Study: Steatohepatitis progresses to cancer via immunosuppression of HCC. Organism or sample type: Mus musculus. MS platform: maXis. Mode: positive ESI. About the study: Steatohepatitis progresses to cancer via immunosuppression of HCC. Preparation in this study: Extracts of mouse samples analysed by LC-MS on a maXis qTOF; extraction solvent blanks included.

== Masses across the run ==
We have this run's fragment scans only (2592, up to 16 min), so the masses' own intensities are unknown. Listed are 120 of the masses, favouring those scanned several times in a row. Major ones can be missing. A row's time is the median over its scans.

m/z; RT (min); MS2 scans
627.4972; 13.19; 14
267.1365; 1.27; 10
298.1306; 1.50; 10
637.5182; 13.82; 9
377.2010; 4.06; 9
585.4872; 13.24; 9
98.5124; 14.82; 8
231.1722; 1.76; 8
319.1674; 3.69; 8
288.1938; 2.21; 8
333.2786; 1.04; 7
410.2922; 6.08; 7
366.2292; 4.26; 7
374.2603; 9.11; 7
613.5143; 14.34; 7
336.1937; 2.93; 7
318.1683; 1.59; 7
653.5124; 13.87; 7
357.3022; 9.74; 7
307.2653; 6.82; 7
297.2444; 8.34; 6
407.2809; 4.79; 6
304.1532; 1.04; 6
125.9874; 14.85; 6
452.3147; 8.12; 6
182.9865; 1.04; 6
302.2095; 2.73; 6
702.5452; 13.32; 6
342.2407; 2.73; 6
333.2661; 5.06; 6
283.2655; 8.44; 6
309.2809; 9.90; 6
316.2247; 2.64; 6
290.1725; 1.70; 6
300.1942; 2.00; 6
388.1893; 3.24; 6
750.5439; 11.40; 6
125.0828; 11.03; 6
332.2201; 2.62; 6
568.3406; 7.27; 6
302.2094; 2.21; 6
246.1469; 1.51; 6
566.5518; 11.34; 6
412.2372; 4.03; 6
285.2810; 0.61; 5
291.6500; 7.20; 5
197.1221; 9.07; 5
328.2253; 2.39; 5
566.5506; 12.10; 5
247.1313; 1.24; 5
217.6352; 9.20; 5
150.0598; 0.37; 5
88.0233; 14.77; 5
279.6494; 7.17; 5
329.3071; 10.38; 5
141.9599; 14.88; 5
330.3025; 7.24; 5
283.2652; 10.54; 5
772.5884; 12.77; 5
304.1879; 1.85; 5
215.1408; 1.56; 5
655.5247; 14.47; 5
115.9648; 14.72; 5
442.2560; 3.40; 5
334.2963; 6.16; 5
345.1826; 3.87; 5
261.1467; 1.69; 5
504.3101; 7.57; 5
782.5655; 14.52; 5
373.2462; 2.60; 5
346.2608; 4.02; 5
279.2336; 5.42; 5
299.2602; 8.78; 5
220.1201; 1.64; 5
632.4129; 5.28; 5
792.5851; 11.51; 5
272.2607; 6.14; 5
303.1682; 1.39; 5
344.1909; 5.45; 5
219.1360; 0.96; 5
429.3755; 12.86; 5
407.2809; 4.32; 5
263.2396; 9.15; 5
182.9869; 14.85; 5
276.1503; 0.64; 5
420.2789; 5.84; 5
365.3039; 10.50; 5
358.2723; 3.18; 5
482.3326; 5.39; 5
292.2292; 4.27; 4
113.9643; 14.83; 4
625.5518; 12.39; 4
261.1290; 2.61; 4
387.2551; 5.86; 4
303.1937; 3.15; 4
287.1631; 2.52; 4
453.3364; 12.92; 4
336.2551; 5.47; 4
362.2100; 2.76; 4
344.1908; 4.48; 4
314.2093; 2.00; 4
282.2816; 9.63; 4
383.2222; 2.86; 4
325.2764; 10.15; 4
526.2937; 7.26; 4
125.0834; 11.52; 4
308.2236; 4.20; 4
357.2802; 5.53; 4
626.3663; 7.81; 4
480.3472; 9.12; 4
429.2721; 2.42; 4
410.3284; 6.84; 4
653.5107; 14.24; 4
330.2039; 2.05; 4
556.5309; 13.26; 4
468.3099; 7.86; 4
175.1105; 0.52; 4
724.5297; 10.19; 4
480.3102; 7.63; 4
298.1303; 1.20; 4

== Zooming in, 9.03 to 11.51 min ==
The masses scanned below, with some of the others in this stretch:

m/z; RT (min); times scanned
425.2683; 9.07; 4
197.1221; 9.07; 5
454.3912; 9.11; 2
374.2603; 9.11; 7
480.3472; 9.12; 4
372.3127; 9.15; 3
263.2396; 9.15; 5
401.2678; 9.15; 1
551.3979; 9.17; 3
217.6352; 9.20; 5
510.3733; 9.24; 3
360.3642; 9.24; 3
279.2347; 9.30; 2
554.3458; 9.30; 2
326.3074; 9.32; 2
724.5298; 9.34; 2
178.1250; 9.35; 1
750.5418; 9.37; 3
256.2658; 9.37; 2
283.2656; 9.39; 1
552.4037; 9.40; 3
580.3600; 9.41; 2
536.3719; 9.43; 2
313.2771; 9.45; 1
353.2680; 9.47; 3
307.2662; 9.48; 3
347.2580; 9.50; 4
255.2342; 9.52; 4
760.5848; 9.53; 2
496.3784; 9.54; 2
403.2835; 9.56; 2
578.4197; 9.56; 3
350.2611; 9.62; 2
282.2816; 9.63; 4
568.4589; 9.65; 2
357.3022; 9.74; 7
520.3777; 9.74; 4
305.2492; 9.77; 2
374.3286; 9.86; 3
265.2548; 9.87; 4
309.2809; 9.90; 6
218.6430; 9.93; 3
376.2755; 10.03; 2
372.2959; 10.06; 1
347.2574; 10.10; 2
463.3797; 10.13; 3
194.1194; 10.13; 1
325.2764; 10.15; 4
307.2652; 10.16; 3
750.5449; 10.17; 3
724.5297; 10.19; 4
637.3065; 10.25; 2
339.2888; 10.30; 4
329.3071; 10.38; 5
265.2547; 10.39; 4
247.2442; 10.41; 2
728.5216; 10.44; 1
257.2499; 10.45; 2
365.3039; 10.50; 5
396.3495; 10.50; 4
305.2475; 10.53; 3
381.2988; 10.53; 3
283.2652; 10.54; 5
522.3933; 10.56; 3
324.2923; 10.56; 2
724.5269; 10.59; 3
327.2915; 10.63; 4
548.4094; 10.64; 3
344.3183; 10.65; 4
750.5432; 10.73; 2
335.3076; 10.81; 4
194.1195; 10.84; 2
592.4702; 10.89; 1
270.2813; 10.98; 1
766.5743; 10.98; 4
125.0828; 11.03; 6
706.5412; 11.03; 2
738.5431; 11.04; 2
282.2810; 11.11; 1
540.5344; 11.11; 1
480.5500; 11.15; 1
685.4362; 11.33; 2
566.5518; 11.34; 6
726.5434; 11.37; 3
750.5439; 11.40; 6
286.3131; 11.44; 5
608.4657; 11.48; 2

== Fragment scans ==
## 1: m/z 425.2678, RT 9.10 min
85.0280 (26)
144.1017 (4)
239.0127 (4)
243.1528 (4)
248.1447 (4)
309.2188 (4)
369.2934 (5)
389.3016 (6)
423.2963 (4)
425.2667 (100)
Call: Tentative composition C25H38NaO4+. Another ion of the same compound would help confirm this.

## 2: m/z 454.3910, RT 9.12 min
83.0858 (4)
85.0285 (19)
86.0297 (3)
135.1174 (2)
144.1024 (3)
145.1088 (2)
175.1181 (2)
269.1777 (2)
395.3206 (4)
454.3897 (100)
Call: Tentative composition C27H52NO4+. Estimated probability 0.58.
Annotated peaks:
83.0858 = C6H11+
85.0285 = C4H5O2+
135.1174 = C10H15+
144.1024 = C7H14NO2+
269.1777 = C15H25O4+
395.3206 = C24H43O4+ loss of C3H9N
454.3897 = C27H52NO4+ (precursor)

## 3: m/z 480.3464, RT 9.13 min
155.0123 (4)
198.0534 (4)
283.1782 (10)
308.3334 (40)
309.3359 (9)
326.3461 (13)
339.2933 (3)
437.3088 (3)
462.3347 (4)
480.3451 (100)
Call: Ion C24H51NO6P+, likely [M+H]+ of C24H50NO6P; structure open. Estimated probability 0.92. Likely class: Glycerophospholipids.
Possible structures (probability):
CCCCCCCCCCCCCCC=CC(C[N+](C)(C)C)OP(=O)(O)OCC(O)CO as [M+H]+, p=0.05
CCCCCCCCC=CCCCCCCCCCNCCOP(=O)(O)OCC(O)CO as [M+H]+ (in silico), p=0.05
other, p=0.90
Annotated peaks:
198.0534 = C5H13NO5P+
308.3334 = C21H42N+
326.3461 = C21H44NO+
339.2933 = C21H39O3+
437.3088 = C22H46O6P+ loss of C2H5N
462.3347 = C24H49NO5P+ loss of H2O
480.3451 = C24H51NO6P+ (precursor)

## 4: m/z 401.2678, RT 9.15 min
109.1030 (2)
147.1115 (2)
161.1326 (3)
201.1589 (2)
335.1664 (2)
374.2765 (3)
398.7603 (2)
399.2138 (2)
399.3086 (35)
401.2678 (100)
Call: Tentative composition C23H38NaO4+. A better scan would help confirm this.

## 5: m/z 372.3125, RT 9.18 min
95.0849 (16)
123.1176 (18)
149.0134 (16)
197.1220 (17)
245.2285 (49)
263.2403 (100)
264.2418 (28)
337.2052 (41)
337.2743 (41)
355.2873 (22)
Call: Ion C21H42NO4+, likely [M+NH4]+ of C21H38O4; structure open. Estimated probability 0.96.
Annotated peaks:
95.0849 = C7H11+
123.1176 = C9H15+
245.2285 = C18H29+
263.2403 = C18H31O+
337.2743 = C21H37O3+ loss of H2O + NH3
355.2873 = C21H39O4+ loss of NH3

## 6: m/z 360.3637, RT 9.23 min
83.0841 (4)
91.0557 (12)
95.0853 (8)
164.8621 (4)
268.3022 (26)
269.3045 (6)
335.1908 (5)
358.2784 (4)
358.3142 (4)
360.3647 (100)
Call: Tentatively Cetalkonium, CCCCCCCCCCCCCCCC[N+](C)(C)Cc1ccccc1 or a related isomer (C25H46N, [M]+). Estimated probability 0.56.
Annotated peaks:
83.0841 = C6H11+
91.0557 = C7H7+
95.0853 = C7H11+
268.3022 = C18H38N+ loss of C7H8
360.3647 = C25H46N+ (precursor)

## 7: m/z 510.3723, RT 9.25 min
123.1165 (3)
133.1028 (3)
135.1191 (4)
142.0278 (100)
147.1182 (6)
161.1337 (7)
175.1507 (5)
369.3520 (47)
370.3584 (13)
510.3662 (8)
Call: Likely CC(C)CCCC(C)C1CCC2C3CC=C4CC(OP(=O)(O)OCCN)CCC4(C)C3CCC12C or a close isomer (C29H52NO4P, [M+H]+). Estimated probability 0.77.
Possible structures for C29H52NO4P [M+H]+ (probability):
CC(C)CCCC(C)C1CCC2C3CC=C4CC(OP(=O)(O)OCCN)CCC4(C)C3CCC12C, p=0.36
other, p=0.64
Annotated peaks:
135.1191 = C10H15+
147.1182 = C11H15+
161.1337 = C12H17+
175.1507 = C13H19+
369.3520 = C27H45+

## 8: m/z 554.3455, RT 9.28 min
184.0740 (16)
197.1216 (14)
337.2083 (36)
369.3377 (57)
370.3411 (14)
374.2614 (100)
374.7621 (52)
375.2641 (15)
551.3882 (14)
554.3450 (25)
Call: Ion C26H53NO9P+, likely [M+H]+ of C26H52NO9P; structure open. Estimated probability 0.97.
Annotated peaks:
184.0740 = C5H15NO4P+
369.3377 = C23H45O3+
554.3450 = C26H53NO9P+ (precursor)

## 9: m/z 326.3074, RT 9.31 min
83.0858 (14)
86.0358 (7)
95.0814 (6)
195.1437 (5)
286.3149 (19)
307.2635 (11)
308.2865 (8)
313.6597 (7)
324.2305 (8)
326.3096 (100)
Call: Tentative composition C20H40NO2+. A better scan would help confirm this.

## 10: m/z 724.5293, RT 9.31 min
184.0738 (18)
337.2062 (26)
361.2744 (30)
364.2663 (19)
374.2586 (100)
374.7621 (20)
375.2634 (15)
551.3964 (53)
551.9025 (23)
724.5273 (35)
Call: Tentative composition C41H75NO7P+.

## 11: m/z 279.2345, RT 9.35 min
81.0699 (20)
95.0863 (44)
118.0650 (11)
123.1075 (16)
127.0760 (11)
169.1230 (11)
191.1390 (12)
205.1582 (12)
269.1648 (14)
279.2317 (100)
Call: The ion is C18H31O2+. A better scan would help confirm this.

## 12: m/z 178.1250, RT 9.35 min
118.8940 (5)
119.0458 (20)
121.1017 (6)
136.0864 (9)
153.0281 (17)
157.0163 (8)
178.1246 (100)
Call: Tentative composition C11H16NO+. A better scan would help confirm this.

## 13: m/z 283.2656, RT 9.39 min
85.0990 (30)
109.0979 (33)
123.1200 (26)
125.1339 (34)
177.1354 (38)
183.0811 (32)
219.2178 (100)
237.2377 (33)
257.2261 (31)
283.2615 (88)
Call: The ion is C18H35O2+. A better scan would help confirm this. Much of the strong signal is not assigned to this ion.

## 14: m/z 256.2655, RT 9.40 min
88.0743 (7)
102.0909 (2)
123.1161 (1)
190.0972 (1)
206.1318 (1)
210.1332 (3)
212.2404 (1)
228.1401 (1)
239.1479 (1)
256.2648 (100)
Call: Tentative composition C16H34NO+. A better scan would help confirm this. Estimated probability 0.73.
Annotated peaks:
88.0743 = C4H10NO+
102.0909 = C5H12NO+
123.1161 = C9H15+
212.2404 = C14H30N+ loss of C2H4O
256.2648 = C16H34NO+ (precursor)

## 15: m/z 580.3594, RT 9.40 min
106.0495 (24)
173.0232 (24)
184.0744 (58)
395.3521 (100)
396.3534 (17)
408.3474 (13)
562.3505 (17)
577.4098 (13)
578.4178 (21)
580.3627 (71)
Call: A weak lead: LPS 22:1, C28H54NO9P, [M+H]+. Estimated probability 0.63.
Annotated peaks:
106.0495 = C3H8NO3+
184.0744 = C5H15NO4P+
395.3521 = C25H47O3+
408.3474 = C25H46NO3+
562.3505 = C28H53NO8P+ loss of H2O
580.3627 = C28H55NO9P+ (precursor)

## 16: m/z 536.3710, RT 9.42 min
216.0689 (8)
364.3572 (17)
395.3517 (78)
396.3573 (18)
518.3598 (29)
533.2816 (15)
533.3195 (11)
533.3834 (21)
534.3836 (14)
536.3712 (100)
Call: Tentative composition C27H55NO7P+. Estimated probability 0.80.
Annotated peaks:
364.3572 = C24H46NO+
395.3517 = C25H47O3+
518.3598 = C27H53NO6P+ loss of H2O
536.3712 = C27H55NO7P+ (precursor)

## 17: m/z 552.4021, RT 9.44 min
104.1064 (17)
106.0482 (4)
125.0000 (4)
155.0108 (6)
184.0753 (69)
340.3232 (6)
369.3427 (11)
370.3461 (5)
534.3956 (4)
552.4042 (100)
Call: A weak lead: LPC 20:0, C28H58NO7P, [M+H]+. Estimated probability 0.56.
Annotated peaks:
104.1064 = C5H14NO+
125.0000 = C2H6O4P+
155.0108 = C3H8O5P+
340.3232 = C21H42NO2+
534.3956 = C28H57NO6P+ loss of H2O
552.4042 = C28H59NO7P+ (precursor)

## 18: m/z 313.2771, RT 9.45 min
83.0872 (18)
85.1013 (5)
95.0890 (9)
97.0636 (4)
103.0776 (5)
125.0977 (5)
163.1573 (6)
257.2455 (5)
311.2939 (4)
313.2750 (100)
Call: Tentative composition C19H37O3+. A better scan would help confirm this. Estimated probability 0.89.
Annotated peaks:
83.0872 = C6H11+
85.1013 = C6H13+
97.0636 = C6H9O+
103.0776 = C5H11O2+
125.0977 = C8H13O+
313.2750 = C19H37O3+ (precursor)

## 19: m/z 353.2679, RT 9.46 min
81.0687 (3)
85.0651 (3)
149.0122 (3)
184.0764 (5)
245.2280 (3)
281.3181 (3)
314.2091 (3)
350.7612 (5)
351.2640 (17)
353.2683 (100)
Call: Tentative composition C21H37O4+. A better scan would help confirm this.

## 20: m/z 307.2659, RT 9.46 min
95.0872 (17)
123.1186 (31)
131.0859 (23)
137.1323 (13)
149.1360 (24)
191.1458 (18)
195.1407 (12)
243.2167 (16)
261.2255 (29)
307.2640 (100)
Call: Probably FA 18:3 ethyl ester, C20H34O2, as [M+H]+. Estimated probability 0.74.
Annotated peaks:
95.0872 = C7H11+
123.1186 = C9H15+
131.0859 = C10H11+
137.1323 = C10H17+
191.1458 = C13H19O+
195.1407 = C12H19O2+
261.2255 = C18H29O+ loss of C2H6O
307.2640 = C20H35O2+ (precursor)

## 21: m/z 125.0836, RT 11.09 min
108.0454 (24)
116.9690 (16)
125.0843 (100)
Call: Tentative composition C5H9N4+. A better scan would help confirm this.

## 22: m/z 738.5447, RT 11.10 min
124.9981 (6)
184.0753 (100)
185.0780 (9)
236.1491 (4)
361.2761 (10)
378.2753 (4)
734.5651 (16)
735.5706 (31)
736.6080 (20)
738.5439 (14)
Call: Tentative composition C42H77NO7P+. Estimated probability 0.69.
Annotated peaks:
361.2761 = C23H37O3+
738.5439 = C42H77NO7P+ (precursor)

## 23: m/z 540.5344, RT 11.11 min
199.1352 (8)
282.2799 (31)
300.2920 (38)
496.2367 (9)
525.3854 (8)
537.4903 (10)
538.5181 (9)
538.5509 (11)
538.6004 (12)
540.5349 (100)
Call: Tentative composition C34H70NO3+. A better scan would help confirm this.

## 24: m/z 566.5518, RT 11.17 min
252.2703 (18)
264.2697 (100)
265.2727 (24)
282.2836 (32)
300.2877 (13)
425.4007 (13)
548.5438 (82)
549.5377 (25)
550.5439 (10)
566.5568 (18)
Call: A weak lead: Cer 36:1;O2, C36H71NO3, [M+H]+. Estimated probability 0.67.
Annotated peaks:
252.2703 = C17H34N+
264.2697 = C18H34N+
282.2836 = C18H36NO+
300.2877 = C18H38NO2+
425.4007 = C27H53O3+
548.5438 = C36H70NO2+ loss of H2O
566.5568 = C36H72NO3+ (precursor)

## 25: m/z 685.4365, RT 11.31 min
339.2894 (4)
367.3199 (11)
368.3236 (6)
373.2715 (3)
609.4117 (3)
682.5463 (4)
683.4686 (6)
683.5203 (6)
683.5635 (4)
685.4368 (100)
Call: The ion is C42H63NaO4P+. Another ion of the same compound would help confirm this.

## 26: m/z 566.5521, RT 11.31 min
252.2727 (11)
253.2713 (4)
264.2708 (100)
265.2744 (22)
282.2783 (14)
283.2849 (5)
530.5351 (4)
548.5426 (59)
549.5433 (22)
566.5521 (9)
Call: A weak lead: Cer 36:1;O2, C36H71NO3, [M+H]+. Estimated probability 0.69.
Annotated peaks:
252.2727 = C17H34N+
264.2708 = C18H34N+
282.2783 = C18H36NO+
530.5351 = C36H68NO+ loss of 2 H2O
548.5426 = C36H70NO2+ loss of H2O
566.5521 = C36H72NO3+ (precursor)

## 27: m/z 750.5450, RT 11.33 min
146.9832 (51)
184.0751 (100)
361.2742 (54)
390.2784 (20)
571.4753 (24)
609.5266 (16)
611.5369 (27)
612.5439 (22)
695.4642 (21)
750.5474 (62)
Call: Tentative composition C43H77NO7P+. A better scan would help confirm this. Estimated probability 0.72.
Annotated peaks:
146.9832 = C4H4O4P+
361.2742 = C23H37O3+
571.4753 = C37H63O4+
609.5266 = C41H69O3+
750.5474 = C43H77NO7P+ (precursor)

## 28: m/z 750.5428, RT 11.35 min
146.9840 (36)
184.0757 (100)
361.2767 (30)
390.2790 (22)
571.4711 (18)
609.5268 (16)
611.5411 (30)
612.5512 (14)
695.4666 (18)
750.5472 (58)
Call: Tentative composition C43H77NO7P+. Estimated probability 0.74. Likely class: Glycerophospholipids.
Annotated peaks:
146.9840 = C4H4O4P+
361.2767 = C23H37O3+
609.5268 = C41H69O3+
750.5472 = C43H77NO7P+ (precursor)

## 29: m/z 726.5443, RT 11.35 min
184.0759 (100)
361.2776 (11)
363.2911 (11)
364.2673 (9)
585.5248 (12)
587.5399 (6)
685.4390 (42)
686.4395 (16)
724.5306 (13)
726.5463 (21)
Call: Tentative composition C41H77NO7P+. A better scan would help confirm this. Estimated probability 0.66.
Annotated peaks:
361.2776 = C23H37O3+
363.2911 = C23H39O3+
585.5248 = C39H69O3+
726.5463 = C41H77NO7P+ (precursor)

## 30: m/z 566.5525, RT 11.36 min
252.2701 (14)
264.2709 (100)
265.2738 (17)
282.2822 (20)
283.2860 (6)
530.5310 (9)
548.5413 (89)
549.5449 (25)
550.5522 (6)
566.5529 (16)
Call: Probably Cer 36:1;O2, C36H71NO3, as [M+H]+. Estimated probability 0.70.
Annotated peaks:
252.2701 = C17H34N+
264.2709 = C18H34N+
282.2822 = C18H36NO+
530.5310 = C36H68NO+ loss of 2 H2O
548.5413 = C36H70NO2+ loss of H2O
566.5529 = C36H72NO3+ (precursor)

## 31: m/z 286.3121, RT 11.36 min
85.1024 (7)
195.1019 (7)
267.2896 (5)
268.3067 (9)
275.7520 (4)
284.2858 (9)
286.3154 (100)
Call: The ion is C18H40NO+. A better scan would help confirm this.

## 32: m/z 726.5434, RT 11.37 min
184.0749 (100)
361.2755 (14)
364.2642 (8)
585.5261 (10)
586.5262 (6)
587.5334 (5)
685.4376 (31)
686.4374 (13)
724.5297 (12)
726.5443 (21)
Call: Tentative composition C41H77NO7P+. A better scan would help confirm this. Estimated probability 0.62.
Annotated peaks:
361.2755 = C23H37O3+
585.5261 = C39H69O3+
726.5443 = C41H77NO7P+ (precursor)

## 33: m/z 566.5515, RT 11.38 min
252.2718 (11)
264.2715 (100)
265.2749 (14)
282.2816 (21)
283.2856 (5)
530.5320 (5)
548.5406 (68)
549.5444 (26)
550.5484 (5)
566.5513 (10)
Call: Probably Cer 36:1;O2, C36H71NO3, as [M+H]+. Estimated probability 0.70.
Annotated peaks:
252.2718 = C17H34N+
264.2715 = C18H34N+
282.2816 = C18H36NO+
530.5320 = C36H68NO+ loss of 2 H2O
548.5406 = C36H70NO2+ loss of H2O
566.5513 = C36H72NO3+ (precursor)

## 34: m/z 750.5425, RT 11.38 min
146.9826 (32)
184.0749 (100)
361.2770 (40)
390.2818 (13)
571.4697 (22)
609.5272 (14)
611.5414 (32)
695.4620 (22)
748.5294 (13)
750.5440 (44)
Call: Tentative composition C43H77NO7P+. A better scan would help confirm this. Estimated probability 0.69.
Annotated peaks:
361.2770 = C23H37O3+
609.5272 = C41H69O3+
750.5440 = C43H77NO7P+ (precursor)

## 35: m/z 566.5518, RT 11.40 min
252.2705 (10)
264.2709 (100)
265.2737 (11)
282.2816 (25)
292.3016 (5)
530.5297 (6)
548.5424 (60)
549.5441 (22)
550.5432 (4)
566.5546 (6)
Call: A weak lead: Cer 36:1;O2, C36H71NO3, [M+H]+. Estimated probability 0.70.
Annotated peaks:
252.2705 = C17H34N+
264.2709 = C18H34N+
282.2816 = C18H36NO+
292.3016 = C20H38N+
530.5297 = C36H68NO+ loss of 2 H2O
548.5424 = C36H70NO2+ loss of H2O
566.5546 = C36H72NO3+ (precursor)

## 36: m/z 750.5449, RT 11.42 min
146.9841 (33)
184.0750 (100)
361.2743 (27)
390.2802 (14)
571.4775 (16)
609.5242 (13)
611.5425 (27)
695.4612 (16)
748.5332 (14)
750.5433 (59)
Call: Tentative composition C43H77NO7P+. Estimated probability 0.74.
Annotated peaks:
146.9841 = C4H4O4P+
361.2743 = C23H37O3+
571.4775 = C37H63O4+
611.5425 = C41H71O3+
750.5433 = C43H77NO7P+ (precursor)

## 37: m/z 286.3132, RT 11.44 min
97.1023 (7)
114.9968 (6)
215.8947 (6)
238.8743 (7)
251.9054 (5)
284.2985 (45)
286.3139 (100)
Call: Tentative composition C18H40NO+. A better scan would help confirm this.

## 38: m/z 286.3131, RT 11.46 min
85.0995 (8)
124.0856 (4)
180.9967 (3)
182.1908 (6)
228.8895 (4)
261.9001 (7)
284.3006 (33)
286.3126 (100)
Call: Tentative composition C18H40NO+. A better scan would help confirm this.

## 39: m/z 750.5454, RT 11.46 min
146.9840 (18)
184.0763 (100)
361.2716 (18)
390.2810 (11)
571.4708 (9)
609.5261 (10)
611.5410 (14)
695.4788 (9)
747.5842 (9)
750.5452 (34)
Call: Tentative composition C40H81NO7PS+. Estimated probability 0.58.
Annotated peaks:
146.9840 = C4H4O4P+
750.5452 = C40H81NO7PS+ (precursor)

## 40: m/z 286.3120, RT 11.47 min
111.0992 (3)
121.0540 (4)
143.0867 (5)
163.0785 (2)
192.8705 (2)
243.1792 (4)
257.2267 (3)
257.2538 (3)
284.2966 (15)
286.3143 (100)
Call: The ion is C18H40NO+. A better scan would help confirm this.

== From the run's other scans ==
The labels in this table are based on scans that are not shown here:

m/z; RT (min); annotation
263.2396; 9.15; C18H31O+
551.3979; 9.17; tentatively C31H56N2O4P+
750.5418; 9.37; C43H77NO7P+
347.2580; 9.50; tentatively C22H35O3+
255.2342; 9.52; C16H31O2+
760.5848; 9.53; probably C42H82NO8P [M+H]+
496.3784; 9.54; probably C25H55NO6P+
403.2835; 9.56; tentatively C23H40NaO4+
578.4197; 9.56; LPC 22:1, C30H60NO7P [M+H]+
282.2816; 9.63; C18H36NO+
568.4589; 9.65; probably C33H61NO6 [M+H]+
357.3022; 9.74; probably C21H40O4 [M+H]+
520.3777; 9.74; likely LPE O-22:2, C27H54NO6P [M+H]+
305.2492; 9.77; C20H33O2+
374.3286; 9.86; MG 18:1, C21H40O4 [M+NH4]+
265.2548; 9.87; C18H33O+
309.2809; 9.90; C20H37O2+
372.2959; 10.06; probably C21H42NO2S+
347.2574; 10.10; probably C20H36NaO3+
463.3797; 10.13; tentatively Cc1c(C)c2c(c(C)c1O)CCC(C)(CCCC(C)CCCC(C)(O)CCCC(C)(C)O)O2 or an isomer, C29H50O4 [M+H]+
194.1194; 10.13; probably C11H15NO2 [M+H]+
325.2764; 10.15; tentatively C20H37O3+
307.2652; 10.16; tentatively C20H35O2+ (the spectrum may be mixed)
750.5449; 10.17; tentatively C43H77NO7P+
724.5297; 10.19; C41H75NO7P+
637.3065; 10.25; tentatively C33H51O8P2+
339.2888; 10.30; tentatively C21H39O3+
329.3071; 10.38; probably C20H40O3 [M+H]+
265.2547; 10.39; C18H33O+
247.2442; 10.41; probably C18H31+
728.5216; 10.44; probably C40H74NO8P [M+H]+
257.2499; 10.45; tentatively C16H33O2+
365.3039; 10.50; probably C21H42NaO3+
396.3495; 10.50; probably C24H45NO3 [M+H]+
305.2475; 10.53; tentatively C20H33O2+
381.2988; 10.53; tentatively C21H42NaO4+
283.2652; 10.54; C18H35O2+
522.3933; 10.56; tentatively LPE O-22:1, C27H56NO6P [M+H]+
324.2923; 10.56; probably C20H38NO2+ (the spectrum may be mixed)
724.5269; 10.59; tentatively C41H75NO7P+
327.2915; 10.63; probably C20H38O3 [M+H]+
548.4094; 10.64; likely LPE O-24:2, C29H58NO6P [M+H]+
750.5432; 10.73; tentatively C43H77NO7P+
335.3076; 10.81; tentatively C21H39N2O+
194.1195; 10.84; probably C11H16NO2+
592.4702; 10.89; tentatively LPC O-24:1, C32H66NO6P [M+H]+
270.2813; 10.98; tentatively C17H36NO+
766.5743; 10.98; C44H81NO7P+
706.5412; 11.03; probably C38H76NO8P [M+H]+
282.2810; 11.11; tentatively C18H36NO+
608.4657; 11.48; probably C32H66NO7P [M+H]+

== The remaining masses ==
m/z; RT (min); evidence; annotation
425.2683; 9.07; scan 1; tentatively C25H38NaO4+
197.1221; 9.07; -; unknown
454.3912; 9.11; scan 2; tentatively C27H52NO4+
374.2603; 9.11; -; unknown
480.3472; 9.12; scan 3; probably C24H50NO6P [M+H]+
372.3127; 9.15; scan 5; probably C21H38O4 [M+NH4]+
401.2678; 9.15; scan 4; tentatively C23H38NaO4+
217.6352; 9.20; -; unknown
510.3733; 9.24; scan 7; likely CC(C)CCCC(C)C1CCC2C3CC=C4CC(OP(=O)(O)OCCN)CCC4(C)C3CCC12C or an isomer, C29H52NO4P [M+H]+
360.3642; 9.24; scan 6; tentatively Cetalkonium or an isomer, C25H46N [M]+, usually a lab contaminant
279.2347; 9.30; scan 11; probably C18H31O2+
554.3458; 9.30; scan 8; probably C26H52NO9P [M+H]+
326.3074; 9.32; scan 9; tentatively C20H40NO2+
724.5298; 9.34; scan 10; tentatively C41H75NO7P+
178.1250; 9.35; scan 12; tentatively C11H16NO+
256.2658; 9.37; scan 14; tentatively C16H34NO+
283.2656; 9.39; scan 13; probably C18H35O2+ (the spectrum may be mixed)
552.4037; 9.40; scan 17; tentatively LPC 20:0, C28H58NO7P [M+H]+
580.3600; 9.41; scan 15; tentatively LPS 22:1, C28H54NO9P [M+H]+
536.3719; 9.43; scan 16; tentatively C27H55NO7P+
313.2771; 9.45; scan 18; tentatively C19H37O3+
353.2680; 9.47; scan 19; tentatively C21H37O4+
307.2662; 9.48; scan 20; likely FA 18:3 ethyl ester, C20H34O2 [M+H]+
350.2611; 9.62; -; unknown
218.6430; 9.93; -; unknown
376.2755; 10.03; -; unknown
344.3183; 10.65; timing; probably [M+NH4]+ of the molecule that gives 327.2915 (C20H38O3)
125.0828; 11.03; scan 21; tentatively C5H9N4+
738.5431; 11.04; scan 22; tentatively C42H77NO7P+
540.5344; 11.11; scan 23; tentatively C34H70NO3+
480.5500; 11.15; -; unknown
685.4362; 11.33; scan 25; probably C42H63NaO4P+
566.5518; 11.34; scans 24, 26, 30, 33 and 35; likely Cer 36:1;O2, C36H71NO3 [M+H]+
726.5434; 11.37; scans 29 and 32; tentatively C41H77NO7P+
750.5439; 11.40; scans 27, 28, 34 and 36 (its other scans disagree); tentatively C43H77NO7P+
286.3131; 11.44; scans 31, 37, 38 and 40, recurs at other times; probably C18H40NO+ (perhaps background, or a peak's tail)

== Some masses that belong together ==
- At 10.63 min, 2 masses probably come from one molecule, C20H38O3: 327.2915 [M+H]+ and 344.3183 [M+NH4]+.